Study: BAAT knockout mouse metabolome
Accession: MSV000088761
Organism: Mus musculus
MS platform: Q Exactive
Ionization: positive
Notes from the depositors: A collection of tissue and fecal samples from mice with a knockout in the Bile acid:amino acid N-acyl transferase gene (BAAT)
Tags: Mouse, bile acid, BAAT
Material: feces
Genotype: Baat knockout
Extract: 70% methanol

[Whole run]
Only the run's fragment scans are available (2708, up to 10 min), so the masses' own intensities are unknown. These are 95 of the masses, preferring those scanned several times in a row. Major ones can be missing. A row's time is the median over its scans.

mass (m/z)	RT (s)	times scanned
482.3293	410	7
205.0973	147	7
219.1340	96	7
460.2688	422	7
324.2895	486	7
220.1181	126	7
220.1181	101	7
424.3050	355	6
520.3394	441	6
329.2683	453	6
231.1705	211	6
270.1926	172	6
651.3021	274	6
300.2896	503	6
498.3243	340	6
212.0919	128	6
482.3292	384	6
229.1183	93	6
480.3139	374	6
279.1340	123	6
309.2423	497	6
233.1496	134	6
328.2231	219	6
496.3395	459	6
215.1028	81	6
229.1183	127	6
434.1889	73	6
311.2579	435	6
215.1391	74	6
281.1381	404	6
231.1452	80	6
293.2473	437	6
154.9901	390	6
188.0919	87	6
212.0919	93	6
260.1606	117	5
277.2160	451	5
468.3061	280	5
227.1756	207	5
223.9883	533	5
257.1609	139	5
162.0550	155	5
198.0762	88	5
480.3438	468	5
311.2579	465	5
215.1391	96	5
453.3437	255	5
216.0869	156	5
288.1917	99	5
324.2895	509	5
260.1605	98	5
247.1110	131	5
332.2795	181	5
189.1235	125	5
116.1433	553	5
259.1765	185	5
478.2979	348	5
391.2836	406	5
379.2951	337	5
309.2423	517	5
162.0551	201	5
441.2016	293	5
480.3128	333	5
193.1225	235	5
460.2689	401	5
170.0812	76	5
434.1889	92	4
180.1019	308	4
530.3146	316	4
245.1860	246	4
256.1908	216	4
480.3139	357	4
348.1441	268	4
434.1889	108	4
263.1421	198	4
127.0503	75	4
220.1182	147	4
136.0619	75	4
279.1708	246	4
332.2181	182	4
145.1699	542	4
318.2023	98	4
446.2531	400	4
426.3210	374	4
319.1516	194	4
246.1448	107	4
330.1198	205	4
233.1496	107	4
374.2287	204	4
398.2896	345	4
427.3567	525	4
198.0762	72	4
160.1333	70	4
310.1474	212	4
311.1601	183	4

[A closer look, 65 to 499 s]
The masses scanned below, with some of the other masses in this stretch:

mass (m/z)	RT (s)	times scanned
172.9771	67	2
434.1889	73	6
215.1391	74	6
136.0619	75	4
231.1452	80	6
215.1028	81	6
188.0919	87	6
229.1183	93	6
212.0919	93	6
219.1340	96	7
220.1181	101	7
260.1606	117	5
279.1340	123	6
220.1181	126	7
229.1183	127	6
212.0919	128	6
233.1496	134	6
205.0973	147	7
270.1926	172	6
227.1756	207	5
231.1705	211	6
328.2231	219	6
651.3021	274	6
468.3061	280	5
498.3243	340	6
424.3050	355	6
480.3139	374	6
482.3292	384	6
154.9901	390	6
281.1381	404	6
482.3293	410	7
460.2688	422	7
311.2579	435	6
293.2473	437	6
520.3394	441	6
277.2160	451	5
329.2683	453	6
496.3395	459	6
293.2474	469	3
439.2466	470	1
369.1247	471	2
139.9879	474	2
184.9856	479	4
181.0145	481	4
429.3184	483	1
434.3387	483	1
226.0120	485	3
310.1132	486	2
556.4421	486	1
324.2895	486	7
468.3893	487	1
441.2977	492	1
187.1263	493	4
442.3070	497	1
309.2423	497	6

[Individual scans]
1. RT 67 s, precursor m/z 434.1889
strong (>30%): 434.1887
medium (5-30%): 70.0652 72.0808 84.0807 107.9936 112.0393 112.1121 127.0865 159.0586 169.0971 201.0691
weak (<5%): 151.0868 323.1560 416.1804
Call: Ion C17H32N5O4S2+, likely [M+H]+ of C17H31N5O4S2; structure open. Likely class: Carboxylic acids and derivatives.
Peak formulas, by exact mass: m/z 70.0652 C4H8N+; m/z 72.0808 C4H10N+; m/z 84.0807 C5H10N+; m/z 107.9936 C2H6NS2+; m/z 112.0393 C5H6NO2+; m/z 112.1121 C7H14N+; m/z 127.0865 C6H11N2O+; m/z 151.0868 C8H11N2O+; m/z 159.0586 C6H11N2OS+; m/z 169.0971 C8H13N2O2+; m/z 323.1560 C12H27N4O2S2+; m/z 434.1887 precursor

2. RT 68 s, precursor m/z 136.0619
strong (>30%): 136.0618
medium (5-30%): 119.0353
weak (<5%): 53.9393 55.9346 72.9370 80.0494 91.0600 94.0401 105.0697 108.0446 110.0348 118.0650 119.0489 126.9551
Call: The ion is C5H6N5+.

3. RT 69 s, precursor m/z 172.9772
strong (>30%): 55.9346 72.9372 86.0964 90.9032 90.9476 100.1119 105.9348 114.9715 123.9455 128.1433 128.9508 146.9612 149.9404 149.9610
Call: Reads as inorganic or metal-containing ion.

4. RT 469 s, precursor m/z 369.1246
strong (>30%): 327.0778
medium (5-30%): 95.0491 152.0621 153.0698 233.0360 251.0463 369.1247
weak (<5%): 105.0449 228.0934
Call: [M+H]+ of C21H21O4P; a weak lead is diphenyl (4-propan-2-ylphenyl) phosphate, CC(C)c1ccc(OP(=O)(Oc2ccccc2)Oc2ccccc2)cc1 or something close to it. Likely class: Organic phosphoric acids and derivatives.
Peak formulas, by exact mass: m/z 95.0491 C6H7O+; m/z 152.0621 C12H8+•; m/z 153.0698 C12H9+; m/z 233.0360 C12H10O3P+; m/z 251.0463 C12H12O4P+; m/z 327.0778 C18H16O4P+; m/z 369.1247 precursor

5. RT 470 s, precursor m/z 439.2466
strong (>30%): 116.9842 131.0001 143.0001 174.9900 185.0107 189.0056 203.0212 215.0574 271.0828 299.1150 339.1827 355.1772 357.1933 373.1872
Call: Formula: undetermined. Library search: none.

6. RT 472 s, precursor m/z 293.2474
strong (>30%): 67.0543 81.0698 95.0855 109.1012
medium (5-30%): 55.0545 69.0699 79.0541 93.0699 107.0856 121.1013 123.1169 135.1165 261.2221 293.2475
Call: A weak lead: FA 18:3 methyl ester, C19H32O2, [M+H]+.
Peak formulas, by exact mass: m/z 55.0545 C4H7+; m/z 67.0543 C5H7+; m/z 69.0699 C5H9+; m/z 79.0541 C6H7+; m/z 81.0698 C6H9+; m/z 93.0699 C7H9+; m/z 95.0855 C7H11+; m/z 107.0856 C8H11+; m/z 109.1012 C8H13+; m/z 121.1013 C9H13+; m/z 123.1169 C9H15+; m/z 135.1165 C10H15+; m/z 261.2221 C18H29O+; m/z 293.2475 precursor

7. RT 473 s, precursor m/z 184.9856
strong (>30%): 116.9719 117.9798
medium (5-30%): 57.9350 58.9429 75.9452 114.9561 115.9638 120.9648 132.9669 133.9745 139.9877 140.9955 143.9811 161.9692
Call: Reads as inorganic or metal-containing ion.

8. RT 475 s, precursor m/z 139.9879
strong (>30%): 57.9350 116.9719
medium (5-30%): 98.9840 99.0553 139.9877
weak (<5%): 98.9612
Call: Reads as inorganic or metal-containing ion. This scan alone may not settle the call.

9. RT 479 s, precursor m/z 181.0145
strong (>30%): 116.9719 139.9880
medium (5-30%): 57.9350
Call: Reads as inorganic or metal-containing ion.

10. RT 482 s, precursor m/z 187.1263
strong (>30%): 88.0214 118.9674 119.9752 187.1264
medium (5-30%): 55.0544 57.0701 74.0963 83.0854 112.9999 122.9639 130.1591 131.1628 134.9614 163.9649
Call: [M+H]+ of C9H18N2S, probably 3-cyclohexyl-1,1-dimethylthiourea, CN(C)C(=S)NC1CCCCC1.
Structure candidates for C9H18N2S [M+H]+, most likely first: 3-cyclohexyl-1,1-dimethylthiourea, CN(C)C(=S)NC1CCCCC1: 0.71; other: 0.29
Peak formulas, by exact mass: m/z 55.0544 C4H7+; m/z 57.0701 C4H9+; m/z 74.0963 C4H12N+; m/z 83.0854 C6H11+; m/z 88.0214 C3H6NS+; m/z 187.1264 precursor

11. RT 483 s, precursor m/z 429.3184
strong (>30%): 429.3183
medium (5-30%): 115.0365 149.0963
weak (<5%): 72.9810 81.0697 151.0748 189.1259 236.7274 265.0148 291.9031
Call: Ion C22H46NaO6+, likely [M+Na]+ of C22H46O6; structure open.
Peak formulas, by exact mass: m/z 81.0697 C6H9+; m/z 115.0365 C3H8NaO3+; m/z 149.0963 C10H13O+; m/z 151.0748 C9H11O2+; m/z 429.3183 precursor

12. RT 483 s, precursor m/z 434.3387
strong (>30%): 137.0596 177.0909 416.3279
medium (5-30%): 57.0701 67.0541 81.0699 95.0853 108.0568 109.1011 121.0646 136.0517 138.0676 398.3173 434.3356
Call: Neutral losses: H2O to 416.3279, 2 H2O to 398.3173. Small ions: 121.0646 C8H9O+, 109.1011 C8H13+, 95.0853 C7H11+, 81.0699 C6H9+, 67.0541 C5H7+, 57.0701 C4H9+. Ranked ion formulas (unconfirmed): C23H49NO4P+, score 0.43; C25H44N3O3+, score 0.16. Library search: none.

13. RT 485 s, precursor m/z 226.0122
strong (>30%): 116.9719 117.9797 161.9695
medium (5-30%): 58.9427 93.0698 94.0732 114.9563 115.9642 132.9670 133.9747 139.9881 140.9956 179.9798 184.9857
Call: Reads as inorganic or metal-containing ion.

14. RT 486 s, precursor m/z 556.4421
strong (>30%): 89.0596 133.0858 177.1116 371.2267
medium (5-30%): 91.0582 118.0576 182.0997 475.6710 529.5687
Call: Likely Octaethylene glycol monododecyl ether, CCCCCCCCCCCCOCCOCCOCCOCCOCCOCCOCCOCCO or a close isomer (C28H58O9, [M+NH4]+). Likely class: Organooxygen compounds.
Peak formulas, by exact mass: m/z 89.0596 C4H9O2+; m/z 133.0858 C6H13O3+; m/z 177.1116 C8H17O4+; m/z 371.2267 C16H35O9+

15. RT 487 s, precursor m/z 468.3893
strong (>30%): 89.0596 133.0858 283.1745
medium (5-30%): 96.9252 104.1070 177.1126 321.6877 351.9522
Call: Ion C24H54NO7+, likely [M+NH4]+ of C24H50O7; structure open. Likely class: Organooxygen compounds.
Structure candidates for C24H50O7 [M+NH4]+, most likely first: Hexaethylene glycol monododecyl ether, CCCCCCCCCCCCOCCOCCOCCOCCOCCOCCO: 0.15; CCCCCCCCCCC(C)OCCOCCOCCOCCOCCOCCO (in silico): 0.05; CCCCCCCC(CCCC)OCCOCCOCCOCCOCCOCCO: 0.04; other: 0.76
Peak formulas, by exact mass: m/z 283.1745 C12H27O7+

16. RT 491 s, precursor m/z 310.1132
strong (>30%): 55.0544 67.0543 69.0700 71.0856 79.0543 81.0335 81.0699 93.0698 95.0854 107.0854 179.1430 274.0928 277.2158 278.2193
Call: The ion is C11H20NO9+. Likely class: Organooxygen compounds. This scan alone may not settle the call.
Peak formulas, by exact mass: m/z 55.0544 C4H7+; m/z 67.0543 C5H7+; m/z 69.0700 C5H9+; m/z 71.0856 C5H11+; m/z 79.0543 C6H7+; m/z 81.0335 C5H5O+; m/z 81.0699 C6H9+; m/z 93.0698 C7H9+; m/z 95.0854 C7H11+; m/z 107.0854 C8H11+; m/z 274.0928 C11H16NO7+

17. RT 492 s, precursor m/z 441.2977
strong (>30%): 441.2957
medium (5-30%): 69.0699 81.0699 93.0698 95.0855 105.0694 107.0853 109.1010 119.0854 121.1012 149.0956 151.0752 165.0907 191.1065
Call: Ion C26H42NaO4+, likely [M+Na]+ of C26H42O4; structure open.
Structure candidates for C26H42O4 [M+Na]+, most likely first: Maxacalcitol, C=C1C(=CC=C2CCCC3(C)C2CCC3C(C)OCCC(C)(C)O)CC(O)CC1O: 0.38; CCC1C(=O)C2C3CCC(C(C)CCC(=O)O)C3(C)CCC2C2(C)CCC(O)CC12: 0.10; CC(CCCC(C)(C)O)C1CCC2C(=CC=C3CC(O)CC(O)C3=O)CCCC21C: 0.06; other: 0.46
Peak formulas, by exact mass: m/z 69.0699 C5H9+; m/z 81.0699 C6H9+; m/z 93.0698 C7H9+; m/z 95.0855 C7H11+; m/z 105.0694 C8H9+; m/z 107.0853 C8H11+; m/z 109.1010 C8H13+; m/z 119.0854 C9H11+; m/z 121.1012 C9H13+; m/z 149.0956 C10H13O+; m/z 151.0752 C9H11O2+; m/z 165.0907 C10H13O2+; m/z 191.1065 C12H15O2+; m/z 441.2957 precursor

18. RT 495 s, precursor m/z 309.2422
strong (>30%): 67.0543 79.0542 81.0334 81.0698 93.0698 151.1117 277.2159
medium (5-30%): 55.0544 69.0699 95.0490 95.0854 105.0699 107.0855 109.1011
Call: A weak lead: FA 18:3;O methyl ester, C19H32O3, [M+H]+.
Peak formulas, by exact mass: m/z 55.0544 C4H7+; m/z 67.0543 C5H7+; m/z 69.0699 C5H9+; m/z 79.0542 C6H7+; m/z 81.0334 C5H5O+; m/z 81.0698 C6H9+; m/z 93.0698 C7H9+; m/z 95.0490 C6H7O+; m/z 95.0854 C7H11+; m/z 105.0699 C8H9+; m/z 107.0855 C8H11+; m/z 109.1011 C8H13+; m/z 151.1117 C10H15O+; m/z 277.2159 C18H29O2+

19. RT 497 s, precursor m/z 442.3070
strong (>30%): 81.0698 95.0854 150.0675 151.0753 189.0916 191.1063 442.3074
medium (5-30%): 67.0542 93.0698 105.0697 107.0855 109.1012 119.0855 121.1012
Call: Small ions: 151.0753 C9H11O2+, 121.1012 C9H13+, 119.0855 C9H11+, 109.1012 C8H13+, 107.0855 C8H11+, 105.0697 C8H9+, 95.0854 C7H11+, 93.0698 C7H9+, 81.0698 C6H9+, 67.0542 C5H7+. Ranked ion formulas (unconfirmed): C24H45NO4P+, score 0.40; C26H40N3O3+, score 0.19. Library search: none.

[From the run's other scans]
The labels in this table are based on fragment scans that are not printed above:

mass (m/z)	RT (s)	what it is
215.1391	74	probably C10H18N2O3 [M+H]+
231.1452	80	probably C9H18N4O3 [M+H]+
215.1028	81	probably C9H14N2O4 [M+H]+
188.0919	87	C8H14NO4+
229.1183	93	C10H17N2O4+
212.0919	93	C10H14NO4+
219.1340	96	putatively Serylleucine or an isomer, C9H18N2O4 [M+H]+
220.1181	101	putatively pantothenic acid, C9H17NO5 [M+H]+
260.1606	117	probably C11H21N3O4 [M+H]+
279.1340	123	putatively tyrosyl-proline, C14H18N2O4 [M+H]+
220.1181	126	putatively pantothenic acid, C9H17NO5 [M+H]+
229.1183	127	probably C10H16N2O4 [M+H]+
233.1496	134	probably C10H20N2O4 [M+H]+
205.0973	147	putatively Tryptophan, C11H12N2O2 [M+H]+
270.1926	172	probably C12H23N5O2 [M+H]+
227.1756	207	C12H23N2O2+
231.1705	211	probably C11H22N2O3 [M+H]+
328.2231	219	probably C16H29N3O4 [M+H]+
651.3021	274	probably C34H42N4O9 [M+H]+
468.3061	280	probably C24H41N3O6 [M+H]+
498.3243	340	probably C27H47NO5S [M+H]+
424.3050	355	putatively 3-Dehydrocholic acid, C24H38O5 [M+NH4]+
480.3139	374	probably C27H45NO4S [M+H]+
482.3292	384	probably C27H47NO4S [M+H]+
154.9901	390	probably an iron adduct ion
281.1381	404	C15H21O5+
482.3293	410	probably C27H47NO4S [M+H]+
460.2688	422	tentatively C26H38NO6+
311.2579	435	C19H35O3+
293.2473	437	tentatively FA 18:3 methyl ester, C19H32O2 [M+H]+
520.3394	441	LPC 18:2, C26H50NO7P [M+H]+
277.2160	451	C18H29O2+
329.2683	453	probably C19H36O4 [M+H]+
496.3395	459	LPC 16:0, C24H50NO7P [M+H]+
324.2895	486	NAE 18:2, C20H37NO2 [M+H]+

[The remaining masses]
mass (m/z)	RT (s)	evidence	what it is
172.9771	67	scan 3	probably an inorganic or metal-containing ion
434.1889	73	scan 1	probably C17H31N5O4S2 [M+H]+
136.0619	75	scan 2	probably C5H6N5+
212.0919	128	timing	probably [M+H-NH3]+ of the molecule that gives 229.1183 (C10H16N2O4)
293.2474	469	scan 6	tentatively FA 18:3 methyl ester, C19H32O2 [M+H]+
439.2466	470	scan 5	unknown
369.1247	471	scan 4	tentatively diphenyl (4-propan-2-ylphenyl) phosphate or an isomer, C21H21O4P [M+H]+, usually a lab contaminant
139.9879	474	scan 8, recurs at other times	probably an inorganic or metal-containing ion (perhaps background, or a peak's tail)
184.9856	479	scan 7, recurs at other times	probably an inorganic or metal-containing ion (perhaps background, or a peak's tail)
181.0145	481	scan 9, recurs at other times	probably an inorganic or metal-containing ion (perhaps background, or a peak's tail)
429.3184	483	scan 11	probably C22H46O6 [M+Na]+
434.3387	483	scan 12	unknown
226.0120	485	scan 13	probably an inorganic or metal-containing ion
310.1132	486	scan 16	probably C11H20NO9+
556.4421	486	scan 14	likely Octaethylene glycol monododecyl ether or an isomer, C28H58O9 [M+NH4]+, usually a lab contaminant
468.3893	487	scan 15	probably C24H50O7 [M+NH4]+
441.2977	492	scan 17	probably C26H42O4 [M+Na]+
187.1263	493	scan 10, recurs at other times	likely 3-cyclohexyl-1,1-dimethylthiourea, C9H18N2S [M+H]+ (perhaps background, or a peak's tail)
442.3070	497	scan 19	unknown
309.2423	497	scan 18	tentatively FA 18:3;O methyl ester, C19H32O3 [M+H]+

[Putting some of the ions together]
- At 127 s, 2 masses probably come from one molecule, C10H16N2O4: 229.1183 [M+H]+ and 212.0919 [M+H-NH3]+.